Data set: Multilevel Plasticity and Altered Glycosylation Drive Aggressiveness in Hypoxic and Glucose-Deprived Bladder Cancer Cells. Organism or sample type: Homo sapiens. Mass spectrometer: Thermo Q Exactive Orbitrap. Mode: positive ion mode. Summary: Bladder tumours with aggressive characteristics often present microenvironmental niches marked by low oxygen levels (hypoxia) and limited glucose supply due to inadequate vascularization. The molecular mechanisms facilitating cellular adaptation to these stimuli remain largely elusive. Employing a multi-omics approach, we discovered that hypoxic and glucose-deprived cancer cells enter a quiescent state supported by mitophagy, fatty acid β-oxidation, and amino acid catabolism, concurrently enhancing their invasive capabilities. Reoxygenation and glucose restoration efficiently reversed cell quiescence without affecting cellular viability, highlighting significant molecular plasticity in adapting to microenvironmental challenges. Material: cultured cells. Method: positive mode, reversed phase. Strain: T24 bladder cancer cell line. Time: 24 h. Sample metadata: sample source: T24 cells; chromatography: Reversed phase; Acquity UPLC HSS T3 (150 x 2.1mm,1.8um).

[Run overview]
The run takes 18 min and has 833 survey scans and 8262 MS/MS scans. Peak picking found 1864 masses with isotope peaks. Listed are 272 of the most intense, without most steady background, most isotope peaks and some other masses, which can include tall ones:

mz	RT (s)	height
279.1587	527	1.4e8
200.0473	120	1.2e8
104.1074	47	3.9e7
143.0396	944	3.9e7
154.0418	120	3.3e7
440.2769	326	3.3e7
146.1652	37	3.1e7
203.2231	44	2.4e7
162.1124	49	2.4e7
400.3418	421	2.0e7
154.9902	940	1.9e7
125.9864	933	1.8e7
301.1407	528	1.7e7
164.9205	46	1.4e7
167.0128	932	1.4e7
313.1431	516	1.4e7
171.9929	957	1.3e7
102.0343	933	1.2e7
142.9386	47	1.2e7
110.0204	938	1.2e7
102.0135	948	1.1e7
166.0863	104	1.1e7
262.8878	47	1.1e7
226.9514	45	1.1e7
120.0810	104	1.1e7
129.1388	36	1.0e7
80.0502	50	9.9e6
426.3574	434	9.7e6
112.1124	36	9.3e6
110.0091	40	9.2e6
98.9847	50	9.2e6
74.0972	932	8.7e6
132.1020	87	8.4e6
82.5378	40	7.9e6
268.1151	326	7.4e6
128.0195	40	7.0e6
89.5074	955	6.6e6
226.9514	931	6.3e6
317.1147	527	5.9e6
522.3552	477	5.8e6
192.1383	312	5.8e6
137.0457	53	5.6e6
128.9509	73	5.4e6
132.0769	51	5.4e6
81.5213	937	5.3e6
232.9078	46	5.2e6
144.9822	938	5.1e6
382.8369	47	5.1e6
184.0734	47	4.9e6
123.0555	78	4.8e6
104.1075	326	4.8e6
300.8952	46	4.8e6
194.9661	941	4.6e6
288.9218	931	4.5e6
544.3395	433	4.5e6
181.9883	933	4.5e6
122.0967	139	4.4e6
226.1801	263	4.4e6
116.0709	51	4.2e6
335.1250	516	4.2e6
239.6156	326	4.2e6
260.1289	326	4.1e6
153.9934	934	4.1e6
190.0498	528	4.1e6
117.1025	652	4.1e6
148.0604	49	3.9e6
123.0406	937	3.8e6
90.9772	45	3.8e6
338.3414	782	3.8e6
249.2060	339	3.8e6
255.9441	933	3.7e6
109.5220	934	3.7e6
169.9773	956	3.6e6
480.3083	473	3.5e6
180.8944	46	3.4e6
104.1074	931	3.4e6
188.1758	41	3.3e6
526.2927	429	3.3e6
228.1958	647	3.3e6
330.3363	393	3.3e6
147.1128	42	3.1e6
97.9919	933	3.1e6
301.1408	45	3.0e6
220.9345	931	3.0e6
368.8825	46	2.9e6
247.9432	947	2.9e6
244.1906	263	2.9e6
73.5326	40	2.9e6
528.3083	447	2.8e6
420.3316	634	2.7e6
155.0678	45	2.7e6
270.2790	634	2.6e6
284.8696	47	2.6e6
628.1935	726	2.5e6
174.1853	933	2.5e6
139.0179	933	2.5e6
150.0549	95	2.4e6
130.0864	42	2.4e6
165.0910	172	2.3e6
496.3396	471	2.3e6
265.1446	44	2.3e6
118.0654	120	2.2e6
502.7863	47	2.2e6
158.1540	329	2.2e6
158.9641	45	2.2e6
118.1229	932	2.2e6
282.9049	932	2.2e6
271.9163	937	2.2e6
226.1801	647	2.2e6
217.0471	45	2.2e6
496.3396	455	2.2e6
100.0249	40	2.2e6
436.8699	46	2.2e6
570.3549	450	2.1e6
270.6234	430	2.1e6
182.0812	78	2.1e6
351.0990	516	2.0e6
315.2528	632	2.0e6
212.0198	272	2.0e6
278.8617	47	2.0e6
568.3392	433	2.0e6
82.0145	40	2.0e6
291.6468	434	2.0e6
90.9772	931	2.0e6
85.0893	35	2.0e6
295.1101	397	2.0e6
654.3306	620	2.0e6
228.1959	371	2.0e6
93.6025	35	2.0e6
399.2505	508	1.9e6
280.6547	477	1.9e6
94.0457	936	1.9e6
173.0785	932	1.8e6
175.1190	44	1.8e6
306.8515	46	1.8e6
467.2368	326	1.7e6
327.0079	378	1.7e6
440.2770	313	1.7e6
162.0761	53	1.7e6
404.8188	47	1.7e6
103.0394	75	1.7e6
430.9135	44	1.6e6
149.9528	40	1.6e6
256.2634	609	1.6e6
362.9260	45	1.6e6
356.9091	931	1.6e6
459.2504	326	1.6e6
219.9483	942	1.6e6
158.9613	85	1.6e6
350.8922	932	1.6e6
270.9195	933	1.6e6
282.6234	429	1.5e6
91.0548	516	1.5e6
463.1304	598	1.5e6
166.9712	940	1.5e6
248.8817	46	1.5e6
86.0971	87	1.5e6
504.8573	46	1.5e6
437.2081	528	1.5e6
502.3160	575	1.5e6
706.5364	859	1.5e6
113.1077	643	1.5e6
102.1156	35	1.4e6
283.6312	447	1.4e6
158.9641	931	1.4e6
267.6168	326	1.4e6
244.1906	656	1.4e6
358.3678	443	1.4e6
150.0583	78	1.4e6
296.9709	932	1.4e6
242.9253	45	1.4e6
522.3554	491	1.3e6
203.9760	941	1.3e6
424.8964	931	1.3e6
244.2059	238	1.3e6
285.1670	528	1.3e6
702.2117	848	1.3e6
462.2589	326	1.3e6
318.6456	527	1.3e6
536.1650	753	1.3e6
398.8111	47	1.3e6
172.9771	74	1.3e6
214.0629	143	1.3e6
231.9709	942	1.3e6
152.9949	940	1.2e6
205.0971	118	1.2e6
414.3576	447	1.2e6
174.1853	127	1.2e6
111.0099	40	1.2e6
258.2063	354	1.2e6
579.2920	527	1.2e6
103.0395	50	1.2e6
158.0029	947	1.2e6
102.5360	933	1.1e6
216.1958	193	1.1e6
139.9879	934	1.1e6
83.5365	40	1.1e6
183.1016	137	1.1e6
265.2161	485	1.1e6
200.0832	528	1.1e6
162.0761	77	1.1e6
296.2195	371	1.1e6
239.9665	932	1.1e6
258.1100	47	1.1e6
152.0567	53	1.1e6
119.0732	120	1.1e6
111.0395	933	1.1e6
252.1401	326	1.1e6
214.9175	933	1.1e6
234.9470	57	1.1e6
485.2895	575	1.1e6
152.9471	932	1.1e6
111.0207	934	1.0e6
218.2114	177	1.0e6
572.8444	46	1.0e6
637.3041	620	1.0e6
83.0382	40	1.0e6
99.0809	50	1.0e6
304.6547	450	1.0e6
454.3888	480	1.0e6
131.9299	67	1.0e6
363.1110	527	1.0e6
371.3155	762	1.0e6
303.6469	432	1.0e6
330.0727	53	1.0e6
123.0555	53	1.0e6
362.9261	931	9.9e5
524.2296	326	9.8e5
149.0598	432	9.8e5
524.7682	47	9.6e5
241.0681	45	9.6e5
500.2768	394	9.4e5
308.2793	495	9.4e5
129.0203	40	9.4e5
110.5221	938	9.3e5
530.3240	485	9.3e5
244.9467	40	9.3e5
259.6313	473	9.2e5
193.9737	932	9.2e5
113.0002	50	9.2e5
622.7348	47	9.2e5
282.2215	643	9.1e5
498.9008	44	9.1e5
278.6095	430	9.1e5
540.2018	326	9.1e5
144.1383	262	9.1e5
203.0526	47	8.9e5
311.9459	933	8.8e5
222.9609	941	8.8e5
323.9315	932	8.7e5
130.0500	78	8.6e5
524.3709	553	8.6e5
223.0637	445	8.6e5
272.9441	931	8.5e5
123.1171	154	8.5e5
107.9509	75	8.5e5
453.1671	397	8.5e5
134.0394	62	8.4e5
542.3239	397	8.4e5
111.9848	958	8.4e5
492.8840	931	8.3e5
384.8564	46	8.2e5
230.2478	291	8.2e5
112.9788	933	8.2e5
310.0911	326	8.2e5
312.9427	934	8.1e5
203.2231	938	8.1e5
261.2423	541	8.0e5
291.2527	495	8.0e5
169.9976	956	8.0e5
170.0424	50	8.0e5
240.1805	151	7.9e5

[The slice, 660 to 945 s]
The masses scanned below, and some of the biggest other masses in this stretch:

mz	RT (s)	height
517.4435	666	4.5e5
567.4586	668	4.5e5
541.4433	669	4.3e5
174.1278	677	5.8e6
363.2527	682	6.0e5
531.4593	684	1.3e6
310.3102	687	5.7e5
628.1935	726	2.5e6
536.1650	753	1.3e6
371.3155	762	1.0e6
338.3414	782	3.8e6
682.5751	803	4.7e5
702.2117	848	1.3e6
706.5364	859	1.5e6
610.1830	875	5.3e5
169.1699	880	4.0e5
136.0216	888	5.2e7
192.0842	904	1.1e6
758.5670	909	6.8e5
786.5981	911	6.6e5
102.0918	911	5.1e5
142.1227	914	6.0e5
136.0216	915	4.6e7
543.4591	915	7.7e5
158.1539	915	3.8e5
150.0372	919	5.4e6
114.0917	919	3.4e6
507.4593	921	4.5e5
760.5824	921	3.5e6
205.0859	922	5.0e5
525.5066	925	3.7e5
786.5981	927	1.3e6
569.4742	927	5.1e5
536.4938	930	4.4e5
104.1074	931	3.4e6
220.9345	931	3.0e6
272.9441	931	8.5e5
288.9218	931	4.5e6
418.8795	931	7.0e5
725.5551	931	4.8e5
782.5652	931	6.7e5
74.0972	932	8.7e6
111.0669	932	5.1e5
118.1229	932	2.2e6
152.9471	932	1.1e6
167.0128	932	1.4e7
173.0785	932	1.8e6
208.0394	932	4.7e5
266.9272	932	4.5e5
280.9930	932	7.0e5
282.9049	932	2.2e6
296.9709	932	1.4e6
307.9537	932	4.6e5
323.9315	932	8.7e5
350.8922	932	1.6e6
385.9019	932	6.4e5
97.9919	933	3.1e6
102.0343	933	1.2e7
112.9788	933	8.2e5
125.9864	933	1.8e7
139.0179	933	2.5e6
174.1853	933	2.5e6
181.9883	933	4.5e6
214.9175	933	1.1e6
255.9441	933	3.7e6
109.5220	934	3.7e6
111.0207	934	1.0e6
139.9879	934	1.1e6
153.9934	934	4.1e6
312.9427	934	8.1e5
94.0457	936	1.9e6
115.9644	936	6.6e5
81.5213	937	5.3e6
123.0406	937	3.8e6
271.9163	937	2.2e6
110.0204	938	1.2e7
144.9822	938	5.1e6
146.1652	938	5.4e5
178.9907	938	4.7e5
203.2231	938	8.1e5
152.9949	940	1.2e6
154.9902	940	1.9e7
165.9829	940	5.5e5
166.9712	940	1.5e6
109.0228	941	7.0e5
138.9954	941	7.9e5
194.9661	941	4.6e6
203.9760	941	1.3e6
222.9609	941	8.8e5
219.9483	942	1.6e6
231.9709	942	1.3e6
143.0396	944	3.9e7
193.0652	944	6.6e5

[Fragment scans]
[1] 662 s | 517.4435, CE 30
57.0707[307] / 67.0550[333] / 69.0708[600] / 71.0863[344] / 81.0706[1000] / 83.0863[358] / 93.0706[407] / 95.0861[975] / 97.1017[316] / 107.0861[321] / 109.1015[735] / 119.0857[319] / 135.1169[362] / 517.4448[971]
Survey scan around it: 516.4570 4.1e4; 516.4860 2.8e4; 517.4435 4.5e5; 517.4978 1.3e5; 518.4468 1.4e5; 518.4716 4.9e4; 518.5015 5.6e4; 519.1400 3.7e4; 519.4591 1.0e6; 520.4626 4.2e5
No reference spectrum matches. No confident formula. Fragments with one fitting formula: 135.1169 C10H15+, 119.0857 C9H11+, 109.1015 C8H13+, 107.0861 C8H11+, 97.1017 C7H13+, 95.0861 C7H11+, 93.0706 C7H9+, 83.0863 C6H11+, 81.0706 C6H9+, 71.0863 C5H11+, 69.0708 C5H9+, 67.0550 C5H7+, 57.0707 C4H9+.

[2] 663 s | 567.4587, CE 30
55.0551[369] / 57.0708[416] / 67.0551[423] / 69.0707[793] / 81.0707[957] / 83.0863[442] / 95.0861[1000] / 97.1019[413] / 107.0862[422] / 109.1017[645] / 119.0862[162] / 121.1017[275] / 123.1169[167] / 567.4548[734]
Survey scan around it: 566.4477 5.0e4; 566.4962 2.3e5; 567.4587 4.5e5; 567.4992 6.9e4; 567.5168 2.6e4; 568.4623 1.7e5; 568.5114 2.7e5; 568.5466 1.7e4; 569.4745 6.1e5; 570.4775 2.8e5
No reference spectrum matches. No confident formula. Fragments with one fitting formula: 123.1169 C9H15+, 121.1017 C9H13+, 119.0862 C9H11+, 109.1017 C8H13+, 107.0862 C8H11+, 97.1019 C7H13+, 95.0861 C7H11+, 83.0863 C6H11+, 81.0707 C6H9+, 69.0707 C5H9+, 67.0551 C5H7+, 57.0708 C4H9+, 55.0551 C4H7+.

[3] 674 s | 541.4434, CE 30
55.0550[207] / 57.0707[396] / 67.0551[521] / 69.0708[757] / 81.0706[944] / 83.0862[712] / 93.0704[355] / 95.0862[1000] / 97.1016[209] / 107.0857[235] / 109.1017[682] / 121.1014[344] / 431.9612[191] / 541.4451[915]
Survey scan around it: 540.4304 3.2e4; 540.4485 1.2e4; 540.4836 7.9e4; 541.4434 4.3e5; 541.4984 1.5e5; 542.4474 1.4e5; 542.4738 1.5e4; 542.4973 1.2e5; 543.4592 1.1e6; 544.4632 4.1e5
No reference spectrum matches. No confident formula. Fragments with one fitting formula: 121.1014 C9H13+, 109.1017 C8H13+, 107.0857 C8H11+, 97.1016 C7H13+, 95.0862 C7H11+, 93.0704 C7H9+, 83.0862 C6H11+, 81.0706 C6H9+, 69.0708 C5H9+, 67.0551 C5H7+, 57.0707 C4H9+, 55.0550 C4H7+.

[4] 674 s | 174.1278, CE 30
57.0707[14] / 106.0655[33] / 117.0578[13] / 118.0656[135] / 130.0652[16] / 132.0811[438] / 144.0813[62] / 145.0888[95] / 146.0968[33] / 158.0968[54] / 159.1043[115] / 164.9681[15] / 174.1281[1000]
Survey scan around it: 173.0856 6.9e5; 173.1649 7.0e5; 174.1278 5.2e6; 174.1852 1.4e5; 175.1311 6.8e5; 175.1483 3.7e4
Likely 2,2,4-Trimethyl-1,2-dihydroquinoline, CC1=CC(C)(C)Nc2ccccc21 (C12H15N, [M+H]+). Likely class: Quinolines and derivatives.
Ranked candidates for C12H15N [M+H]+:
  2,2,4-Trimethyl-1,2-dihydroquinoline, CC1=CC(C)(C)Nc2ccccc21: 88%
  not listed: 12%
Peak formulas, by exact mass:
  106.0655 C7H8N+ (C5H8 lost)
  118.0656 C8H8N+ (C4H8 lost)
  132.0811 C9H10N+ (C3H6 lost)
  144.0813 C10H10N+ (C2H6 lost)
  145.0888 C10H11N+•
  146.0968 C10H12N+ (C2H4 lost)
  158.0968 C11H12N+ (CH4 lost)
  159.1043 C11H13N+•
  174.1281 precursor

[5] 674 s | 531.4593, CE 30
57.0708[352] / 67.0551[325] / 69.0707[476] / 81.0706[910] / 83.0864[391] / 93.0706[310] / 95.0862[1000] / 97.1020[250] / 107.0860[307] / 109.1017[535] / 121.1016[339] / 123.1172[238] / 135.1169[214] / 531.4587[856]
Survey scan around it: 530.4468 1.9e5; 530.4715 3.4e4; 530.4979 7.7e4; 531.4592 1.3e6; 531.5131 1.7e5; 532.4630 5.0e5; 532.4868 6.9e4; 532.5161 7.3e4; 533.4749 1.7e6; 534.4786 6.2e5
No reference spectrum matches. No confident formula. Fragments with one fitting formula: 135.1169 C10H15+, 123.1172 C9H15+, 121.1016 C9H13+, 109.1017 C8H13+, 107.0860 C8H11+, 97.1020 C7H13+, 95.0862 C7H11+, 93.0706 C7H9+, 83.0864 C6H11+, 81.0706 C6H9+, 69.0707 C5H9+, 67.0551 C5H7+, 57.0708 C4H9+.

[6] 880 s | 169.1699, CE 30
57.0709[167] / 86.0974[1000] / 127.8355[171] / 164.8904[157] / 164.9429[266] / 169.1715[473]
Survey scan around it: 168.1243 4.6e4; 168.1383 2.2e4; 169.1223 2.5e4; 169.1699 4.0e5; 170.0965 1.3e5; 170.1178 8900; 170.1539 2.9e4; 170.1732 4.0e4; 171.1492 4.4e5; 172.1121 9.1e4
The ion is C10H21N2+.
Peak formulas, by exact mass:
  57.0709 C4H9+
  86.0974 C5H12N+ (C5H9N lost)
  169.1715 precursor

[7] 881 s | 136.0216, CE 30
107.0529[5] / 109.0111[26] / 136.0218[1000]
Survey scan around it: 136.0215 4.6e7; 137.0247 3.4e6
The ion is C7H6NS+. May be an in-source fragment.
Peak formulas, by exact mass:
  109.0111 C6H5S+ (HCN lost)
  136.0218 precursor

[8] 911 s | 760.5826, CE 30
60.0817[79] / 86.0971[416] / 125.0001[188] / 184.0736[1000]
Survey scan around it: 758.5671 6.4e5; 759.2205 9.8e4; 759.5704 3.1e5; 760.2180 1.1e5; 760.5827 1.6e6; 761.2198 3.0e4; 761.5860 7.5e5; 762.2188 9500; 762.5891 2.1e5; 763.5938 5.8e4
Level 3: PC 34:1 | C42H82NO8P | [M+H]+. Sum composition; the individual chains are not resolved.
Peak formulas, by exact mass:
  60.0817 C3H10N+
  86.0971 C5H12N+
  125.0001 C2H6O4P+
  184.0736 C5H15NO4P+

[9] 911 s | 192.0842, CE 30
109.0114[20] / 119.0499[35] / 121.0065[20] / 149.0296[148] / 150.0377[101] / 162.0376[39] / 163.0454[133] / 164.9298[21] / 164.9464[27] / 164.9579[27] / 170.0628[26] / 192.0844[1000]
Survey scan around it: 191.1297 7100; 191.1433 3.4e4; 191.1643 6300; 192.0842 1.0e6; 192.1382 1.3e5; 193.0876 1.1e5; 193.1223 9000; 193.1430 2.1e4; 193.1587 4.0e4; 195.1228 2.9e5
The ion is C11H14NS+.
Peak formulas, by exact mass:
  109.0114 C6H5S+ (C5H9N lost)
  149.0296 C8H7NS+•
  150.0377 C8H8NS+ (C3H6 lost)
  162.0376 C9H8NS+ (C2H6 lost)
  163.0454 C9H9NS+•
  192.0844 precursor

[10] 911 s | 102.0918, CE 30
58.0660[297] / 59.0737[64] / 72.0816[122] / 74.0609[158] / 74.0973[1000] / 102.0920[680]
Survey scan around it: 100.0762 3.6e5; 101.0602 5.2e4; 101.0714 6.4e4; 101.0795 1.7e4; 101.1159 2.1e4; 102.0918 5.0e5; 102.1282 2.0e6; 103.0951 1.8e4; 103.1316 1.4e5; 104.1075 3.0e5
The ion is C5H12NO+.
Peak formulas, by exact mass:
  58.0660 C3H8N+ (C2H4O lost)
  72.0816 C4H10N+ (CH2O lost)
  74.0609 C3H8NO+ (C2H4 lost)
  74.0973 C4H12N+ (CO lost)
  102.0920 precursor

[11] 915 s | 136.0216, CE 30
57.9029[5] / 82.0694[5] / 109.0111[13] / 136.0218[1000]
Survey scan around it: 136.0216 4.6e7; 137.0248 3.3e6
The ion is C7H6NS+.
Peak formulas, by exact mass:
  109.0111 C6H5S+ (HCN lost)
  136.0218 precursor

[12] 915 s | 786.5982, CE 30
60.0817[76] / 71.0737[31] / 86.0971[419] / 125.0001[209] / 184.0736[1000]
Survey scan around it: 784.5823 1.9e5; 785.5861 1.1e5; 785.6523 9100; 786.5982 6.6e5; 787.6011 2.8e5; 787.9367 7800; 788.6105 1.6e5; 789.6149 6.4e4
Level 3: PC 36:2 | C44H84NO8P | [M+H]+. Sum composition; the individual chains are not resolved.
Peak formulas, by exact mass:
  60.0817 C3H10N+
  86.0971 C5H12N+
  125.0001 C2H6O4P+
  184.0736 C5H15NO4P+

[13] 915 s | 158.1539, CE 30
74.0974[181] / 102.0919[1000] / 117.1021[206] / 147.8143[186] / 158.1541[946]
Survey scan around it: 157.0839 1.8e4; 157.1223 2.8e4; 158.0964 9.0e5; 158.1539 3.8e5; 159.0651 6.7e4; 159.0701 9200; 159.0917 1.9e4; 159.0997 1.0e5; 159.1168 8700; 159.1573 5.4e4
The ion is C9H20NO+.
Ranked candidates for C9H19NO [M+H]+:
  N-(2-methylpropyl)pentanamide, CCCCC(=O)NCC(C)C: 12%
  N-butylpentanamide, CCCCNC(=O)CCCC: 6%
  not listed: 82%
Peak formulas, by exact mass:
  74.0974 C4H12N+ (C5H8O lost)
  102.0919 C5H12NO+ (C4H8 lost)
  158.1541 precursor

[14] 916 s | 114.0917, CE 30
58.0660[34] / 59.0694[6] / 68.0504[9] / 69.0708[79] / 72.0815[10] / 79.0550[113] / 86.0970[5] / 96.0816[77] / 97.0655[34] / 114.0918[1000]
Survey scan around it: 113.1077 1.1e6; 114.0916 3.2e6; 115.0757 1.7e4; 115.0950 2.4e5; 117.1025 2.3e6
Level 2: Caprolactam | C6H11NO | [M+H]+ | O=C1CCCCCN1 Could also be Cyclohexanone oxime (ON=C1CCCCC1).
Peak formulas, by exact mass:
  68.0504 C4H6N+ (C2H6O lost)
  69.0708 C5H9+ (CH3NO lost)
  72.0815 C4H10N+ (C2H2O lost)
  79.0550 C6H7+ (H2O + NH3 lost)
  86.0970 C5H12N+ (CO lost)
  96.0816 C6H10N+ (H2O lost)
  97.0655 C6H9O+ (NH3 lost)
  114.0918 precursor

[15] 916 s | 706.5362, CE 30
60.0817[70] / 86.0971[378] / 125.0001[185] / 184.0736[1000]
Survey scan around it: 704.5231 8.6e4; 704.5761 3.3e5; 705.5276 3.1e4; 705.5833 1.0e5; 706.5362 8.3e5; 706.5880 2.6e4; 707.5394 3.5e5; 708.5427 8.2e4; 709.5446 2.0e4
phosphatidylcholine; PC 30:0; C38H76NO8P; [M+H]+. Only the total of carbons and double bonds is known.
Peak formulas, by exact mass:
  60.0817 C3H10N+
  86.0971 C5H12N+
  125.0001 C2H6O4P+
  184.0736 C5H15NO4P+

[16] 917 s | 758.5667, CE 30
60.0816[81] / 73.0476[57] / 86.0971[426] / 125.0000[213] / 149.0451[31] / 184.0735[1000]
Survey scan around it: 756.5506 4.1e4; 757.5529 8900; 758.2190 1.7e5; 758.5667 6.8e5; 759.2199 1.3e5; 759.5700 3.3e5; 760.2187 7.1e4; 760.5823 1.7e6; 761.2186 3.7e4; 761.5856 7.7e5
Fragments are those of a phosphatidylcholine. Mass fits PC 34:2, C42H80NO8P, as [M+H]+.
Peak formulas, by exact mass:
  60.0816 C3H10N+
  86.0971 C5H12N+
  125.0000 C2H6O4P+
  184.0735 C5H15NO4P+

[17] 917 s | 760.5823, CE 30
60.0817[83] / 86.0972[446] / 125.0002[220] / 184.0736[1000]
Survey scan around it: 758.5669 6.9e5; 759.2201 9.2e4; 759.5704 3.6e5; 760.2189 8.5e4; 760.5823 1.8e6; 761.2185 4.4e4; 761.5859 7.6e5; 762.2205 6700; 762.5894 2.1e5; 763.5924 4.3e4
Fragments are those of a phosphatidylcholine. Mass fits PC 34:1, C42H82NO8P, as [M+H]+. Only the total of carbons and double bonds is known.
Peak formulas, by exact mass:
  60.0817 C3H10N+
  86.0972 C5H12N+
  125.0002 C2H6O4P+
  184.0736 C5H15NO4P+

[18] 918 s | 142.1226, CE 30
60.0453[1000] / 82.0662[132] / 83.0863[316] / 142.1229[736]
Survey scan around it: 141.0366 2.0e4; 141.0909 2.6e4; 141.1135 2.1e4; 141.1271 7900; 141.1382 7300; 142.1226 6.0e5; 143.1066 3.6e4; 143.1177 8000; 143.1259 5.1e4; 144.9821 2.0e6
The ion is C8H16NO+.
Ranked candidates for C8H15NO [M+H]+:
  N-Cyclohexylacetamide, CC(=O)NC1CCCCC1: 23%
  N-cyclohexylethanimine oxide, CC=[N+]([O-])C1CCCCC1: 6%
  not listed: 71%
Peak formulas, by exact mass:
  60.0453 C2H6NO+ (C6H10 lost)
  82.0662 C5H8N+ (C3H8O lost)
  83.0863 C6H11+ (C2H5NO lost)
  142.1229 precursor

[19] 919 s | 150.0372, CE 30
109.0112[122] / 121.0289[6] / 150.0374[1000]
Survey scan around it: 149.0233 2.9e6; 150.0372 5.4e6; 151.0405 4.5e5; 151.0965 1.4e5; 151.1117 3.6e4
The ion is C8H8NS+. Likely class: Benzothiazoles.
Peak formulas, by exact mass:
  109.0112 C6H5S+ (C2H3N lost)
  150.0374 precursor

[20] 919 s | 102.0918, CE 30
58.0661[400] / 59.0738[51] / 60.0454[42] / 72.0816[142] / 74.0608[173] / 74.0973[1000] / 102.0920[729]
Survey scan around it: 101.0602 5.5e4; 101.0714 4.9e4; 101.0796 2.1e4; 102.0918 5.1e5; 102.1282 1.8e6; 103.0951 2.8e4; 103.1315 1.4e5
The ion is C5H12NO+.
Peak formulas, by exact mass:
  58.0661 C3H8N+ (C2H4O lost)
  60.0454 C2H6NO+ (C3H6 lost)
  72.0816 C4H10N+ (CH2O lost)
  74.0608 C3H8NO+ (C2H4 lost)
  74.0973 C4H12N+ (CO lost)
  102.0920 precursor

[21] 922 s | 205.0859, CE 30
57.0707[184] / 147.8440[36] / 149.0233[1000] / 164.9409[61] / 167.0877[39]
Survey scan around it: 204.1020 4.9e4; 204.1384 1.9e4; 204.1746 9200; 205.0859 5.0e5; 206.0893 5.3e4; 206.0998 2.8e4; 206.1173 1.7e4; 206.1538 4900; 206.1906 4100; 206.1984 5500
The ion is C12H13O3+. Likely class: Benzene and substituted derivatives.
Peak formulas, by exact mass:
  57.0707 C4H9+
  149.0233 C8H5O3+ (C4H8 lost)

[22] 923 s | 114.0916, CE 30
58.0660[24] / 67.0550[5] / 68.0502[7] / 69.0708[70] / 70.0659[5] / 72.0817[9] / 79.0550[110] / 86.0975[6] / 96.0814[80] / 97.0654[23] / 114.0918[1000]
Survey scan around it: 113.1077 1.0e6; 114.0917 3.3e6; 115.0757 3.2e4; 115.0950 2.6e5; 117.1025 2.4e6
[M+H]+ of Caprolactam (C6H11NO); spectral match. O=C1CCCCCN1 Could also be Cyclohexanone oxime (ON=C1CCCCC1).
Peak formulas, by exact mass:
  67.0550 C5H7+ (CH5NO lost)
  68.0502 C4H6N+ (C2H6O lost)
  69.0708 C5H9+ (CH3NO lost)
  72.0817 C4H10N+ (C2H2O lost)
  79.0550 C6H7+ (H2O + NH3 lost)
  86.0975 C5H12N+ (CO lost)
  96.0814 C6H10N+ (H2O lost)
  97.0654 C6H9O+ (NH3 lost)
  114.0918 precursor

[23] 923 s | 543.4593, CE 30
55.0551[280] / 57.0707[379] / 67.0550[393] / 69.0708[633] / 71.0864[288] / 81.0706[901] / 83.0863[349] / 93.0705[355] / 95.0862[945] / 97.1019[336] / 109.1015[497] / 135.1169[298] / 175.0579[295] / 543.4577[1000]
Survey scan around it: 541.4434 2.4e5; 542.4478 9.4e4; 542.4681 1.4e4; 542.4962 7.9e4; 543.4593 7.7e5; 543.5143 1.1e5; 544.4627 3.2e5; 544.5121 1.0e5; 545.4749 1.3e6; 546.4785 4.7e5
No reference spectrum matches. No confident formula. Fragments with one fitting formula: 135.1169 C10H15+, 109.1015 C8H13+, 97.1019 C7H13+, 95.0862 C7H11+, 93.0705 C7H9+, 83.0863 C6H11+, 81.0706 C6H9+, 71.0864 C5H11+, 69.0708 C5H9+, 67.0550 C5H7+, 57.0707 C4H9+, 55.0551 C4H7+.

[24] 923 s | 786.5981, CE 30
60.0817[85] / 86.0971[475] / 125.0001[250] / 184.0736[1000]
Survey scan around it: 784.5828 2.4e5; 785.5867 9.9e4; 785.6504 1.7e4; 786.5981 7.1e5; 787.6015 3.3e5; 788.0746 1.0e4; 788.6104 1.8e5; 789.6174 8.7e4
Level 3: PC 36:2 | C44H84NO8P | [M+H]+.
Peak formulas, by exact mass:
  60.0817 C3H10N+
  86.0971 C5H12N+
  125.0001 C2H6O4P+
  184.0736 C5H15NO4P+

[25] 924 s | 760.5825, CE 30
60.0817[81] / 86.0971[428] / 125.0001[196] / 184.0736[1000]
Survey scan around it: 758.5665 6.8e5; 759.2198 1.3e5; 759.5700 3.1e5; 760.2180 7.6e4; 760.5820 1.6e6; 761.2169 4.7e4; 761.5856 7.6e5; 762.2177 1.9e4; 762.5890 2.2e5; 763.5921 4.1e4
Fragments are those of a phosphatidylcholine. Mass fits PC 34:1, C42H82NO8P, as [M+H]+.
Peak formulas, by exact mass:
  60.0817 C3H10N+
  86.0971 C5H12N+
  125.0001 C2H6O4P+
  184.0736 C5H15NO4P+

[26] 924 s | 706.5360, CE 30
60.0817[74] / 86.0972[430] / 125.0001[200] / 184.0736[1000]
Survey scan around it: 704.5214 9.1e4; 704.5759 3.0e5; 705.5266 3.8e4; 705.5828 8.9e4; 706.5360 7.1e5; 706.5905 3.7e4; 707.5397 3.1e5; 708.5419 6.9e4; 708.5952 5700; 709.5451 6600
[M+H]+ of PC 30:0, C38H76NO8P (rule-based lipid annotation).
Peak formulas, by exact mass:
  60.0817 C3H10N+
  86.0972 C5H12N+
  125.0001 C2H6O4P+
  184.0736 C5H15NO4P+

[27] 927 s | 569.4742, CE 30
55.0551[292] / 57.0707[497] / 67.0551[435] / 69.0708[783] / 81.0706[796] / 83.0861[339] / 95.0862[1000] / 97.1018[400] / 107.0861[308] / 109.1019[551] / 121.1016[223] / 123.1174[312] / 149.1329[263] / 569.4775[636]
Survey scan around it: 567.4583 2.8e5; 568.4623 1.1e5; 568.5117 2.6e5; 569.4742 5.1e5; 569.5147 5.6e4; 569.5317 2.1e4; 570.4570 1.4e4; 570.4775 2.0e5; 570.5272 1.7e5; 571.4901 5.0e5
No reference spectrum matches. No confident formula. Fragments with one fitting formula: 149.1329 C11H17+, 123.1174 C9H15+, 121.1016 C9H13+, 109.1019 C8H13+, 107.0861 C8H11+, 97.1018 C7H13+, 95.0862 C7H11+, 83.0861 C6H11+, 81.0706 C6H9+, 69.0708 C5H9+, 67.0551 C5H7+, 57.0707 C4H9+, 55.0551 C4H7+.

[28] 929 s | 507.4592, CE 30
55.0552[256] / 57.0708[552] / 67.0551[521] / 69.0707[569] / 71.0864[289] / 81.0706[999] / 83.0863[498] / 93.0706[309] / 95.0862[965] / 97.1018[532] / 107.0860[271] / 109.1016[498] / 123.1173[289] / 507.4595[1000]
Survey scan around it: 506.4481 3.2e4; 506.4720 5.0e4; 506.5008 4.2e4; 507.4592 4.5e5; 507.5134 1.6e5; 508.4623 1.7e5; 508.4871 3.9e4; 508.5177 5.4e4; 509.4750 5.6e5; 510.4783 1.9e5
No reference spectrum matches. Formula candidates: C33H63OS+, score 0.27. Fragments with one fitting formula: 123.1173 C9H15+, 109.1016 C8H13+, 107.0860 C8H11+, 97.1018 C7H13+, 95.0862 C7H11+, 93.0706 C7H9+, 83.0863 C6H11+, 81.0706 C6H9+, 71.0864 C5H11+, 69.0707 C5H9+, 67.0551 C5H7+, 57.0708 C4H9+.

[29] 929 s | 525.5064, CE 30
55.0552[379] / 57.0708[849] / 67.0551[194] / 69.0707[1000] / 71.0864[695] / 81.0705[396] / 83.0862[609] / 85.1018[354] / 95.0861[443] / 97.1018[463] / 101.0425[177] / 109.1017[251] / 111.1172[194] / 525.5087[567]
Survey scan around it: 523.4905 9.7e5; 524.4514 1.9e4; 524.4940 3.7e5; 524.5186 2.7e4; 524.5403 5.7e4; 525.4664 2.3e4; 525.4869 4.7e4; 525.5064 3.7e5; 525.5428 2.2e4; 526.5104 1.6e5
Best ion formula, uncertain: C34H69OS+.
Peak formulas, by exact mass:
  55.0552 C4H7+
  57.0708 C4H9+
  67.0551 C5H7+
  69.0707 C5H9+
  71.0864 C5H11+
  81.0705 C6H9+
  83.0862 C6H11+
  85.1018 C6H13+
  95.0861 C7H11+
  97.1018 C7H13+
  101.0425 C5H9S+
  109.1017 C8H13+
  111.1172 C8H15+
  525.5087 precursor

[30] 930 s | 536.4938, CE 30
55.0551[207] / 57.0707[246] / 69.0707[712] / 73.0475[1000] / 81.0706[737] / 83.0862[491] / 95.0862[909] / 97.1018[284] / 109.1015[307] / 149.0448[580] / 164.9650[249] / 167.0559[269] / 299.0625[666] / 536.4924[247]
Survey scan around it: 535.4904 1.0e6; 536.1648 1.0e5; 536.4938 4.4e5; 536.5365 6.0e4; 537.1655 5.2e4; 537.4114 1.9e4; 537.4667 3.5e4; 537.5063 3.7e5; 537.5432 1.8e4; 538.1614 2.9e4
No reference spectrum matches. No confident formula. Fragments with one fitting formula: 109.1015 C8H13+, 97.1018 C7H13+, 95.0862 C7H11+, 83.0862 C6H11+, 81.0706 C6H9+, 69.0707 C5H9+, 57.0707 C4H9+, 55.0551 C4H7+.

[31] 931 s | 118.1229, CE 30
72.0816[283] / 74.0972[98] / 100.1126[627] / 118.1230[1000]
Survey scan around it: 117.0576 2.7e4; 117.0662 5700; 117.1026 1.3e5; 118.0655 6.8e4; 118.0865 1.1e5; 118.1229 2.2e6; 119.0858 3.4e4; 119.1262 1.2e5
The ion is C6H16NO+. Likely class: Organonitrogen compounds. May be an in-source fragment.
Peak formulas, by exact mass:
  72.0816 C4H10N+ (C2H6O lost)
  74.0972 C4H12N+ (C2H4O lost)
  100.1126 C6H14N+ (H2O lost)
  118.1230 precursor

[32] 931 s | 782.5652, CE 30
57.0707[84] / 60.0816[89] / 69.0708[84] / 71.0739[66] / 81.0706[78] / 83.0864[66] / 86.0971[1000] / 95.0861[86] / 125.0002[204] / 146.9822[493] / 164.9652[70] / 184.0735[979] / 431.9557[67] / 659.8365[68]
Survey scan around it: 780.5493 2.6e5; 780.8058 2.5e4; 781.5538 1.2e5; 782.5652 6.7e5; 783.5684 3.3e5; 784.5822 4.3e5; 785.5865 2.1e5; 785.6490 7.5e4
The ion is C42H82NNaO8P+. Likely class: Glycerophospholipids.
Peak formulas, by exact mass:
  57.0707 C4H9+
  60.0816 C3H10N+
  69.0708 C5H9+
  81.0706 C6H9+
  83.0864 C6H11+
  86.0971 C5H12N+
  95.0861 C7H11+
  146.9822 C2H5NaO4P+

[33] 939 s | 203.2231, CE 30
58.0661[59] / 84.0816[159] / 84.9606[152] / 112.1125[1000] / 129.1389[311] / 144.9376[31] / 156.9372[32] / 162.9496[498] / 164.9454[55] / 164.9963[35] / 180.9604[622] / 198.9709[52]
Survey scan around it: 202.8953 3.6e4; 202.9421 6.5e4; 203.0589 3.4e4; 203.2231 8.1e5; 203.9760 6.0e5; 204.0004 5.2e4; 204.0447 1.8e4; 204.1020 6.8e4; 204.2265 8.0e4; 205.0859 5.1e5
Ion C10H27N4+, likely [M+H]+ of C10H26N4; structure open. Much of the strong signal is not assigned to this ion. The spectrum may be mixed.

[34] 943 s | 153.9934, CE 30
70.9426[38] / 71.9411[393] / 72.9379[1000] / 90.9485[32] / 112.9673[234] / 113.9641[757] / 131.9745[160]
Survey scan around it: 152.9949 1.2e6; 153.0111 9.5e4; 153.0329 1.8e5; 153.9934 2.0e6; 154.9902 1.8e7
Likely inorganic or metal-containing ion.

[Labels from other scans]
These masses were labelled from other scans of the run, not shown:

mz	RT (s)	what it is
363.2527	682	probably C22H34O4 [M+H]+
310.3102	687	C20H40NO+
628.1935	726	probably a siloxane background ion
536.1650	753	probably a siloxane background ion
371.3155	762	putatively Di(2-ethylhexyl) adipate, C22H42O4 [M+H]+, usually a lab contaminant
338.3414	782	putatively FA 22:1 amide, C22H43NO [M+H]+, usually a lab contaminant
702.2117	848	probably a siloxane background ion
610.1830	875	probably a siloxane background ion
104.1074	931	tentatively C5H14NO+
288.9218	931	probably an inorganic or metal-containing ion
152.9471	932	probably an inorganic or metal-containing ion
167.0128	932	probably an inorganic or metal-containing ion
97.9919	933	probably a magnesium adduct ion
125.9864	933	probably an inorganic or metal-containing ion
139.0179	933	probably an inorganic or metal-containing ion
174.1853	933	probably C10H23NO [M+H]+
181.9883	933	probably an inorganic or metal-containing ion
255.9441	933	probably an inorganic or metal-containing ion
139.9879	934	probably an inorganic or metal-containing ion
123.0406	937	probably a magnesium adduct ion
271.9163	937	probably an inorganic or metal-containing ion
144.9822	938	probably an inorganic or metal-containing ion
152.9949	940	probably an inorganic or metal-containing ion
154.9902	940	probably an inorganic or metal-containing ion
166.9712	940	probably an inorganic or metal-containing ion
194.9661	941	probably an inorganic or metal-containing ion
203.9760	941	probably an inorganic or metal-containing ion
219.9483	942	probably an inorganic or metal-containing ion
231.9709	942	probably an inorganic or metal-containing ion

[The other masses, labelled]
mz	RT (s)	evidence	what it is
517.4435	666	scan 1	unassigned
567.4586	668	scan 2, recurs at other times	unassigned (perhaps background, or a peak's tail)
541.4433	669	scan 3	unassigned
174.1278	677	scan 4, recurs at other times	likely 2,2,4-Trimethyl-1,2-dihydroquinoline, C12H15N [M+H]+, usually a lab contaminant (perhaps background, or a peak's tail)
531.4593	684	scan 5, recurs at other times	unassigned (perhaps background, or a peak's tail)
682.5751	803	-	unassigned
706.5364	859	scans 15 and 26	PC 30:0, C38H76NO8P [M+H]+
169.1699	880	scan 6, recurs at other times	C10H21N2+ (perhaps background, or a peak's tail)
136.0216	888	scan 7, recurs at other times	probably C7H6NS+ (perhaps background, or a peak's tail)
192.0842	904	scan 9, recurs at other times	C11H14NS+ (perhaps background, or a peak's tail)
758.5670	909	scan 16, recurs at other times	PC 34:2, C42H80NO8P [M+H]+ (perhaps background, or a peak's tail)
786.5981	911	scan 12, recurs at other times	PC 36:2, C44H84NO8P [M+H]+ (perhaps background, or a peak's tail)
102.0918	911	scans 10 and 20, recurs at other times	C5H12NO+ (perhaps background, or a peak's tail)
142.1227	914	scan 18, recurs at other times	C8H16NO+ (perhaps background, or a peak's tail)
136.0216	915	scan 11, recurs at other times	C7H6NS+ (perhaps background, or a peak's tail)
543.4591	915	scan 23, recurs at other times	unassigned (perhaps background, or a peak's tail)
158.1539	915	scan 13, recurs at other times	C9H20NO+ (perhaps background, or a peak's tail)
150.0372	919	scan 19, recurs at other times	C8H8NS+ (perhaps background, or a peak's tail)
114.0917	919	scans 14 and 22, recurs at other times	putatively Caprolactam or an isomer, C6H11NO [M+H]+, usually a lab contaminant (perhaps background, or a peak's tail)
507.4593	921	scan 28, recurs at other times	unassigned (perhaps background, or a peak's tail)
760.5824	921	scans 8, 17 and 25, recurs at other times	PC 34:1, C42H82NO8P [M+H]+ (perhaps background, or a peak's tail)
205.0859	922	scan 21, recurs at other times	C12H13O3+ (perhaps background, or a peak's tail)
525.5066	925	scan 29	tentatively C34H69OS+
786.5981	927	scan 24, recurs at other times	PC 36:2, C44H84NO8P [M+H]+ (perhaps background, or a peak's tail)
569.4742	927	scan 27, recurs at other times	unassigned (perhaps background, or a peak's tail)
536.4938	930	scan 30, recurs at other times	unassigned (perhaps background, or a peak's tail)
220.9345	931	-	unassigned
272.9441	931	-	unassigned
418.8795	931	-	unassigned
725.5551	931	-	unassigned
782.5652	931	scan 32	C42H82NNaO8P+
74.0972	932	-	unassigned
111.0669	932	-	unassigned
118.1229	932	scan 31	C6H16NO+
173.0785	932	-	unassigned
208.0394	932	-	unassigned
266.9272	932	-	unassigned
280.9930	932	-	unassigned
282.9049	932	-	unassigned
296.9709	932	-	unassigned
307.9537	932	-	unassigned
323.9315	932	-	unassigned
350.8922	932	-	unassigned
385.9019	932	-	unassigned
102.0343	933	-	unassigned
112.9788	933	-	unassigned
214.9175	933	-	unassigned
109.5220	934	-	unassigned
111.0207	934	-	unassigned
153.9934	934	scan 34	probably an inorganic or metal-containing ion
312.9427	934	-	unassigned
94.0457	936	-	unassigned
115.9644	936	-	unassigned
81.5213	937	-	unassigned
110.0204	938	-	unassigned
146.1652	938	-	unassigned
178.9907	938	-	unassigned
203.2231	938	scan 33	probably C10H26N4 [M+H]+ (the spectrum may be mixed)
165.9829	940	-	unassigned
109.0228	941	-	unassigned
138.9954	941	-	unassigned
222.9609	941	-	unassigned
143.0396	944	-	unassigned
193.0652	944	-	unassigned